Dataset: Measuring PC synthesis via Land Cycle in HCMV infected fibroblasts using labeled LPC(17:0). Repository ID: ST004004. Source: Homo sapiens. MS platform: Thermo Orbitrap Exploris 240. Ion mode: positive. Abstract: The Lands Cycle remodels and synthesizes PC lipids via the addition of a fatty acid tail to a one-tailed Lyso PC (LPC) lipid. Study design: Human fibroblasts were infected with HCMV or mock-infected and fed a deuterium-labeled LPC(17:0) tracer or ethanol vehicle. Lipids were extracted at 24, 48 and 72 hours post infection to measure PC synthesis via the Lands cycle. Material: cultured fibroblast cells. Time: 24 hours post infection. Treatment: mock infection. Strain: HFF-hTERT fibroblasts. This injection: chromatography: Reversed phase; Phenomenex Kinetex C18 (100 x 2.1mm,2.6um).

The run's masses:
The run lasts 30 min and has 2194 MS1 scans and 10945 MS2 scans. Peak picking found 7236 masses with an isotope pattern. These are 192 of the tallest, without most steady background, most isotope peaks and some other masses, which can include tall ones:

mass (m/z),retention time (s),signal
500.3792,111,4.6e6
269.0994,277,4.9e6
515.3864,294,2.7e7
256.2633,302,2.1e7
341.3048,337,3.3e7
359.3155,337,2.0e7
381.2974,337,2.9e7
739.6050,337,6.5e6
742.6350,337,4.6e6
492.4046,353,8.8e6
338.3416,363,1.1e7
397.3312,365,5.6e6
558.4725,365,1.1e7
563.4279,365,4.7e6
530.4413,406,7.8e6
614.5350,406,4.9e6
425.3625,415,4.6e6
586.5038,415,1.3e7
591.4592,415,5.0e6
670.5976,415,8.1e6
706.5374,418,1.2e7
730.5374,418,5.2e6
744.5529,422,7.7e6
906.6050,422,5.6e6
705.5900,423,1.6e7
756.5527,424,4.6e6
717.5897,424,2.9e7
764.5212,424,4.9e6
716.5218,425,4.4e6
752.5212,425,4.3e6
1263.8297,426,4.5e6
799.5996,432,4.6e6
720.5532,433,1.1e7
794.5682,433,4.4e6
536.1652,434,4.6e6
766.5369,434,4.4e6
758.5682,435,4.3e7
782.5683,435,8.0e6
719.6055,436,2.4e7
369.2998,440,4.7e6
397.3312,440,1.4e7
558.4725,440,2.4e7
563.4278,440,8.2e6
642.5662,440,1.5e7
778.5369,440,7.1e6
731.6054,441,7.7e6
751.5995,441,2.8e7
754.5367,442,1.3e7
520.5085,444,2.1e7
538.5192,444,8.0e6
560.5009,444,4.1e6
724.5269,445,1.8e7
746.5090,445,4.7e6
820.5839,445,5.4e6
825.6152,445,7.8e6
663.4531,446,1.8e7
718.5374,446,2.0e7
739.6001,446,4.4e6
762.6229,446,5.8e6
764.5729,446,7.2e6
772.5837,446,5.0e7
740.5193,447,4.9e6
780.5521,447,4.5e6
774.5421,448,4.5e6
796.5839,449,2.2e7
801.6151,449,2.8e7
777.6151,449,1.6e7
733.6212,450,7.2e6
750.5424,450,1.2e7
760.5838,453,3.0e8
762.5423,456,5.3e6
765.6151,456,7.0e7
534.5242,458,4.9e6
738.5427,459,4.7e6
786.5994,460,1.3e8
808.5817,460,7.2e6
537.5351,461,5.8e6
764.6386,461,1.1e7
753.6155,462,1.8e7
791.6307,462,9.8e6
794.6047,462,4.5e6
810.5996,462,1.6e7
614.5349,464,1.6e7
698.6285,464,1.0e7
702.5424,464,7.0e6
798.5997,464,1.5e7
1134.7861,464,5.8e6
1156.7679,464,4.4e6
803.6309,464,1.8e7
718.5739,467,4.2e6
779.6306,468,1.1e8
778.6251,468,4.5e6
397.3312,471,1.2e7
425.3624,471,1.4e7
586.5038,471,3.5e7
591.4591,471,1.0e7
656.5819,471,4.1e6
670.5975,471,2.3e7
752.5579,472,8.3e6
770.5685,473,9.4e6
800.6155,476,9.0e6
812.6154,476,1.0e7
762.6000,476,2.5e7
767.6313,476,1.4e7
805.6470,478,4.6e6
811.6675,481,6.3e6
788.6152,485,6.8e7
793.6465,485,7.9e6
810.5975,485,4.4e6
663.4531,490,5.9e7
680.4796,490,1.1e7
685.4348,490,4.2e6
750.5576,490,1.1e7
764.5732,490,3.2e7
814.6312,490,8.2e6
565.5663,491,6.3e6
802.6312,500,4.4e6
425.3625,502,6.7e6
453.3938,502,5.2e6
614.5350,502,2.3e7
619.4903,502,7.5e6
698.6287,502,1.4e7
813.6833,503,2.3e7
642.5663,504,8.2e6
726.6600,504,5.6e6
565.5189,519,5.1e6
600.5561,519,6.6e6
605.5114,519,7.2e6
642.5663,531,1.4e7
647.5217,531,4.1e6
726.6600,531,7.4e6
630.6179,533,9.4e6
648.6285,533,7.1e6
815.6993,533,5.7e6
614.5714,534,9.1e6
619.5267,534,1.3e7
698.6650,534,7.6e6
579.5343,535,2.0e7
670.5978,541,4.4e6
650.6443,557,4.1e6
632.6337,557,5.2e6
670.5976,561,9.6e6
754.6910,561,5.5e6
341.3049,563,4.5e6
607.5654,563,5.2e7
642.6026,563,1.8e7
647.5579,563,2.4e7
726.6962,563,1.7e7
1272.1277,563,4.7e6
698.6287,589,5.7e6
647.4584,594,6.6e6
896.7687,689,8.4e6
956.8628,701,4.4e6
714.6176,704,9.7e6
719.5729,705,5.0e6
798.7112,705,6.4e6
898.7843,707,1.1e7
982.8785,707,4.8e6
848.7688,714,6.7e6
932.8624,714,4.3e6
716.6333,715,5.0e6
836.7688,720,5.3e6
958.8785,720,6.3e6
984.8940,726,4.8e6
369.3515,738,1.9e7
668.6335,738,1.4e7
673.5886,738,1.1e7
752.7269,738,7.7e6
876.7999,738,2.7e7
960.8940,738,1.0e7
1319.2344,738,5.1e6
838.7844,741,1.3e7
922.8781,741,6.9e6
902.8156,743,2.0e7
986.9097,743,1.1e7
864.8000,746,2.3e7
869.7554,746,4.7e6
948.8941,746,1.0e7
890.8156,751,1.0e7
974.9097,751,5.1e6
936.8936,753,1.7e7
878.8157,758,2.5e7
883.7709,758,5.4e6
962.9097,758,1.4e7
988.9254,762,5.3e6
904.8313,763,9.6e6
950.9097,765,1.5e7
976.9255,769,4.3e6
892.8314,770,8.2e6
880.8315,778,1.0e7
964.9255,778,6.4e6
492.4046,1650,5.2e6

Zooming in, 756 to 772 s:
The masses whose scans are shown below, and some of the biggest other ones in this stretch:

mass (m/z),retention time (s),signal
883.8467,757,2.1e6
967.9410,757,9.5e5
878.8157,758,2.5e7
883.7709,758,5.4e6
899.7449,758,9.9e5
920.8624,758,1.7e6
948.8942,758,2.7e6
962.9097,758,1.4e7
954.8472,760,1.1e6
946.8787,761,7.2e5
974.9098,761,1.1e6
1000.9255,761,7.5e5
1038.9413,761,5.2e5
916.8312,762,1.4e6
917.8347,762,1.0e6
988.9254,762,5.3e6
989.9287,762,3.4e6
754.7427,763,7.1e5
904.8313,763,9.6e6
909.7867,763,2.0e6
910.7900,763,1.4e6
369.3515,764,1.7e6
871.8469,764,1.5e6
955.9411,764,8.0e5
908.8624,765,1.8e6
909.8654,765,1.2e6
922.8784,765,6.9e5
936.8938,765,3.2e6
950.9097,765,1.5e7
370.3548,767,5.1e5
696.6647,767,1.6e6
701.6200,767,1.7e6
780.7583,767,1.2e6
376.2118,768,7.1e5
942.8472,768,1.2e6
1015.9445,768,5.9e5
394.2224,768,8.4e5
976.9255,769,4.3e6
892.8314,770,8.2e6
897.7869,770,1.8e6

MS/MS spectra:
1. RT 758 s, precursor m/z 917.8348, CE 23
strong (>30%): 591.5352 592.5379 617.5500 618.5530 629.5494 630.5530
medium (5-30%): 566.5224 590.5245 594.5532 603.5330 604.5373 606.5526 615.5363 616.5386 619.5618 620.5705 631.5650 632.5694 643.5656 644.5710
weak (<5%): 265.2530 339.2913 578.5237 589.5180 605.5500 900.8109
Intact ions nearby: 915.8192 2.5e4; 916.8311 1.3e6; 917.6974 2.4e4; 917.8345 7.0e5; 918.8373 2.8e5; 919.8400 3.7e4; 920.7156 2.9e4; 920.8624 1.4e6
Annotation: The ion is C58H110NO6+. What was isolated is the M+1 isotope of that ion.

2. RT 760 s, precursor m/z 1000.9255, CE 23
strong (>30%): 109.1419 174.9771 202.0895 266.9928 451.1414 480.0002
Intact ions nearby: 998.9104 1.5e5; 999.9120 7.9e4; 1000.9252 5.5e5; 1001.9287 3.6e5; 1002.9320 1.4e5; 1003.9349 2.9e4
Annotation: Best ion formula, uncertain: C64H122NO6+. Much of the strong signal is not assigned to this ion.

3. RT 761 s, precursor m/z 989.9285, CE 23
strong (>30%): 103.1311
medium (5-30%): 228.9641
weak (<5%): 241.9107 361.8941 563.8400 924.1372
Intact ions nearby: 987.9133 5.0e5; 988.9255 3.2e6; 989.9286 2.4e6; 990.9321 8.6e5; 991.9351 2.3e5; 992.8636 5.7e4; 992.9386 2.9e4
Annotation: Best ion formula, uncertain: C63H122NO6+. What was isolated is the M+1 isotope of that ion.

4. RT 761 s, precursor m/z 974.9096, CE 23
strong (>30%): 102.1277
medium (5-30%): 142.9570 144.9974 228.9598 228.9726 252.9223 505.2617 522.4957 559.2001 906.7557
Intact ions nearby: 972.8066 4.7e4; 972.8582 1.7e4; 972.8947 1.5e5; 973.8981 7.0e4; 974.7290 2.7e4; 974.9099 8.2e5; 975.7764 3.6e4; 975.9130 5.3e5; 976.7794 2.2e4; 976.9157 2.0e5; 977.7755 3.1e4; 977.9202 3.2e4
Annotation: Best ion formula, uncertain: C62H120NO6+. Estimated probability 0.63.

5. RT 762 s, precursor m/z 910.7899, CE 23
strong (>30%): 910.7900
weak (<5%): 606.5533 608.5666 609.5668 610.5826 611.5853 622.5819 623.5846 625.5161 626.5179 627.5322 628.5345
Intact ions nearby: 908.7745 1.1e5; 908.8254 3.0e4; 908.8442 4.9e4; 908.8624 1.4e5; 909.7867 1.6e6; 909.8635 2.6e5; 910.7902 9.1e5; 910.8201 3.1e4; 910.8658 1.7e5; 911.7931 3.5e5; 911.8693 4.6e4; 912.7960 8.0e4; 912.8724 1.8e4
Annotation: Best ion formula, uncertain: C57H106NaO6+. What was isolated is the M+1 isotope of that ion.

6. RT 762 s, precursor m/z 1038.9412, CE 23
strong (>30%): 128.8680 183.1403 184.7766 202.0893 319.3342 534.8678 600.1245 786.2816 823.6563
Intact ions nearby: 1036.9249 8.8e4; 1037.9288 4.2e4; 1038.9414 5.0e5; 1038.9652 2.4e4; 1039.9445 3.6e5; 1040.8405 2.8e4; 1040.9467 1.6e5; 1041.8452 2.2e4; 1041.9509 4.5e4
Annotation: Best ion formula, uncertain: C67H124NO6+. Much of the strong signal is not assigned to this ion.

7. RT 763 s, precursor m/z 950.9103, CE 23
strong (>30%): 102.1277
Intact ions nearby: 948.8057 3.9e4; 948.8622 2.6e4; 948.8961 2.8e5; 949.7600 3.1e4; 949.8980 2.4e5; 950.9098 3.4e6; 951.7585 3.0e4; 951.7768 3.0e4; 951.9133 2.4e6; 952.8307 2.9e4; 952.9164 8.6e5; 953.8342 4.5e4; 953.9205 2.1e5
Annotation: Best ion formula, uncertain: C60H120NO6+. A better scan would help confirm this. Estimated probability 0.87.

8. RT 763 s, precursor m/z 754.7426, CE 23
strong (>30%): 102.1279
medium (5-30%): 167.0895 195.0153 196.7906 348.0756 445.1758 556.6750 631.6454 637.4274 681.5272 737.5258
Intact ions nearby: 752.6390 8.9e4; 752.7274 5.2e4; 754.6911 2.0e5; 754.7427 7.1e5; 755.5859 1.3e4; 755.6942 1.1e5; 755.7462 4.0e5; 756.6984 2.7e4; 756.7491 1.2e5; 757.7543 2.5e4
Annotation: Best ion formula, uncertain: C51H96NO2+. Much of the strong signal is not assigned to this ion.

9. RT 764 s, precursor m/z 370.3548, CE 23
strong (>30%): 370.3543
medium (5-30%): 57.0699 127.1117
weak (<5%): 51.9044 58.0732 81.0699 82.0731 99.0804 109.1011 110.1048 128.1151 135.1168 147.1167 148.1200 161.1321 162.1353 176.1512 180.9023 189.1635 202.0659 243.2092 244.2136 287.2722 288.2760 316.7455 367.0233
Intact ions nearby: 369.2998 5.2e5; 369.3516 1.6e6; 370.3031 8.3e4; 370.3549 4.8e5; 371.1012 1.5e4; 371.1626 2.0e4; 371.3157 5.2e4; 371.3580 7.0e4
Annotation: The ion is C27H45+. What was isolated is the M+1 isotope of that ion.

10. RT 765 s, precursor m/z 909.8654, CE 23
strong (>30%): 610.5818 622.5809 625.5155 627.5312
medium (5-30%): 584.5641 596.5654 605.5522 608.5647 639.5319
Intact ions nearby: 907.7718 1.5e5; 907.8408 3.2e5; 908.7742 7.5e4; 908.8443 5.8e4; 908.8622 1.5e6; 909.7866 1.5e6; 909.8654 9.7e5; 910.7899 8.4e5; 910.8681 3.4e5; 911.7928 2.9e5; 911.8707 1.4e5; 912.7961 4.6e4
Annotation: The ion is C57H114NO6+. What was isolated is the M+1 isotope of that ion. The spectrum may be mixed.

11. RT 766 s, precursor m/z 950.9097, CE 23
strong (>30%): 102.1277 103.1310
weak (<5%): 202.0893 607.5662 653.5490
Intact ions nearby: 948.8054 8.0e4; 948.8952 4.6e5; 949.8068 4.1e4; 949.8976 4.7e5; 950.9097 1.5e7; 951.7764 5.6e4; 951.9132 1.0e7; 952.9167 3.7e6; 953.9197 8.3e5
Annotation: Best ion formula, uncertain: C60H120NO6+. Estimated probability 0.83.

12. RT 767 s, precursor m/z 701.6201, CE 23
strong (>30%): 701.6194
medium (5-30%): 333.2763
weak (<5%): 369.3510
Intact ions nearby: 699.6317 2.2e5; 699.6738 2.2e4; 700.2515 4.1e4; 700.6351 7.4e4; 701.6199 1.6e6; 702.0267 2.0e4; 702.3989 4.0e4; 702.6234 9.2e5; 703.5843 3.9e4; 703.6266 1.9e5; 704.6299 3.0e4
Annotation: Tentatively the lipid CE 20:1 (C47H82O2, [M+Na]+). Estimated probability 0.63.
Peak formulas, by exact mass: 701.6194 C47H82NaO2+ (precursor); 369.3510 C27H45+; 333.2763 C20H38NaO2+

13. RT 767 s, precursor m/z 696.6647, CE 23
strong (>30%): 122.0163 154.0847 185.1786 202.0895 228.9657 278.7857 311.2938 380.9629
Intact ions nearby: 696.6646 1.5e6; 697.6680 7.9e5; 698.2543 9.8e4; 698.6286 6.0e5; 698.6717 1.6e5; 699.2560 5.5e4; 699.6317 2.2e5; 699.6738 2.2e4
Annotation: Comes out with scan 12, and together they fit one molecule, C47H82O2, as [M+Na]+ there and [M+NH4]+ here. That would make the ion C47H86NO2+.

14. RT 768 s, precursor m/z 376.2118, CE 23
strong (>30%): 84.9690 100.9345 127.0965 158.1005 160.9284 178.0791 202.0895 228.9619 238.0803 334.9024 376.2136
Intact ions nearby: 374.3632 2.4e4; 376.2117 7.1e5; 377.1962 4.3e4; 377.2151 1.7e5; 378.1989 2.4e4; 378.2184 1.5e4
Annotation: Best ion formula, uncertain: C21H30NO5+. A better scan would help confirm this. Much of the strong signal is not assigned to this ion.

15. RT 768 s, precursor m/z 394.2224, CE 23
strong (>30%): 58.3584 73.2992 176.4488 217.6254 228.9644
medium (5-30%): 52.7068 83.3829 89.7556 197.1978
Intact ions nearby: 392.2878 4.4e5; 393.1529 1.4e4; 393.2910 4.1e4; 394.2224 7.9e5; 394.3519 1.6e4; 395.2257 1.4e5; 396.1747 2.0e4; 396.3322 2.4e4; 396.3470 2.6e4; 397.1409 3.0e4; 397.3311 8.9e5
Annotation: Best ion formula, uncertain: C21H32NO6+. A better scan would help confirm this. Much of the strong signal is not assigned to this ion.

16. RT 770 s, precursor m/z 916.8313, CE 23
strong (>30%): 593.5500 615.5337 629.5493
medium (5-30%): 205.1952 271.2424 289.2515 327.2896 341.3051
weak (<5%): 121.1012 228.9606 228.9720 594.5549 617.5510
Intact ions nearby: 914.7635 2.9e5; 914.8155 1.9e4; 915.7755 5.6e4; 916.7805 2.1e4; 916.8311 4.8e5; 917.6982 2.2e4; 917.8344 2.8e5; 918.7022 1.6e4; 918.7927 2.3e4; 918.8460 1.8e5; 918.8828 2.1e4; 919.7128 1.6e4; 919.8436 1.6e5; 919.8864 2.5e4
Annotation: [M+NH4]+ of TG 55:3, C58H106O6 (rule-based lipid annotation).
Peak formulas, by exact mass: 629.5493 C41H73O4+; 615.5337 C40H71O4+; 593.5500 C38H73O4+; 341.3051 C21H41O3+; 327.2896 C20H39O3+; 289.2515 C20H33O+; 271.2424 C20H31+; 205.1952 C15H25+

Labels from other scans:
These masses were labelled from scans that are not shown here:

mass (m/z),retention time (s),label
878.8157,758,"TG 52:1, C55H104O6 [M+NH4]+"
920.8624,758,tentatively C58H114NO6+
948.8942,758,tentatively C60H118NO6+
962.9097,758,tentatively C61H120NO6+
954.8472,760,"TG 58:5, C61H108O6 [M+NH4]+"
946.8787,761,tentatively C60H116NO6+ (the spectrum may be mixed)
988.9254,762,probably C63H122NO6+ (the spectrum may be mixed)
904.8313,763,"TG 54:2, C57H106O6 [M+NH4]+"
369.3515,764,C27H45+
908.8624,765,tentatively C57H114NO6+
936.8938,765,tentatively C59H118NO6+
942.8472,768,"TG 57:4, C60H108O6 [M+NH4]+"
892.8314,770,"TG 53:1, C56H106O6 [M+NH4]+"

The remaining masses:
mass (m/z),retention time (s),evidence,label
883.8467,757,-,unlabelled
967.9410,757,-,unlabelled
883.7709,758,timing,probably [M+Na]+ of the molecule that gives 878.8157 (TG 52:1)
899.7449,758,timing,probably [M+K]+ of the molecule that gives 878.8157 (TG 52:1)
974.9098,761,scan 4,tentatively C62H120NO6+
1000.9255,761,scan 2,tentatively C64H122NO6+ (the spectrum may be mixed)
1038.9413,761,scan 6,tentatively C67H124NO6+ (the spectrum may be mixed)
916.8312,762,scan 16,"TG 55:3, C58H106O6 [M+NH4]+"
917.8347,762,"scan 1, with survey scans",probably an isotope peak of 916.8312
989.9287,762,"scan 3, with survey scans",probably an isotope peak of 988.9254
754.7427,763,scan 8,tentatively C51H96NO2+ (the spectrum may be mixed)
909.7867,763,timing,probably [M+Na]+ of the molecule that gives 904.8313 (TG 54:2)
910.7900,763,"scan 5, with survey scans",probably an isotope peak of 909.7867
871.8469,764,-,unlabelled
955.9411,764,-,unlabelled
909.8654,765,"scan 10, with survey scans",probably an isotope peak of 908.8624
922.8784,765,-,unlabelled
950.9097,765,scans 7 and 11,tentatively C60H120NO6+
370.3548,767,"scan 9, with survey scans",probably an isotope peak of 369.3515
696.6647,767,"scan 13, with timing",probably [M+NH4]+ of the molecule that gives 701.6200 (tentatively CE 20:1)
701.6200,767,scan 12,"tentatively CE 20:1, C47H82O2 [M+Na]+"
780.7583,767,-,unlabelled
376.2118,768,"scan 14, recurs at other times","tentatively C21H30NO5+ (the spectrum may be mixed) (perhaps background, or a peak's tail)"
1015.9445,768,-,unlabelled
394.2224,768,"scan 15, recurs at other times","tentatively C21H32NO6+ (the spectrum may be mixed) (perhaps background, or a peak's tail)"
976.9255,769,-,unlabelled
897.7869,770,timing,probably [M+Na]+ of the molecule that gives 892.8314 (TG 53:1)

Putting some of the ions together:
- At 758 s, 3 masses probably come from one molecule, TG 52:1 (C55H104O6): 878.8157 [M+NH4]+, 883.7709 [M+Na]+ and 899.7449 [M+K]+.
- At 763 s, 2 masses probably come from one molecule, TG 54:2 (C57H106O6): 904.8313 [M+NH4]+ and 909.7867 [M+Na]+.
- At 767 s, 2 masses probably come from one molecule, tentatively CE 20:1 (C47H82O2): 701.6200 [M+Na]+ and 696.6647 [M+NH4]+.
- At 770 s, 2 masses probably come from one molecule, TG 53:1 (C56H106O6): 892.8314 [M+NH4]+ and 897.7869 [M+Na]+.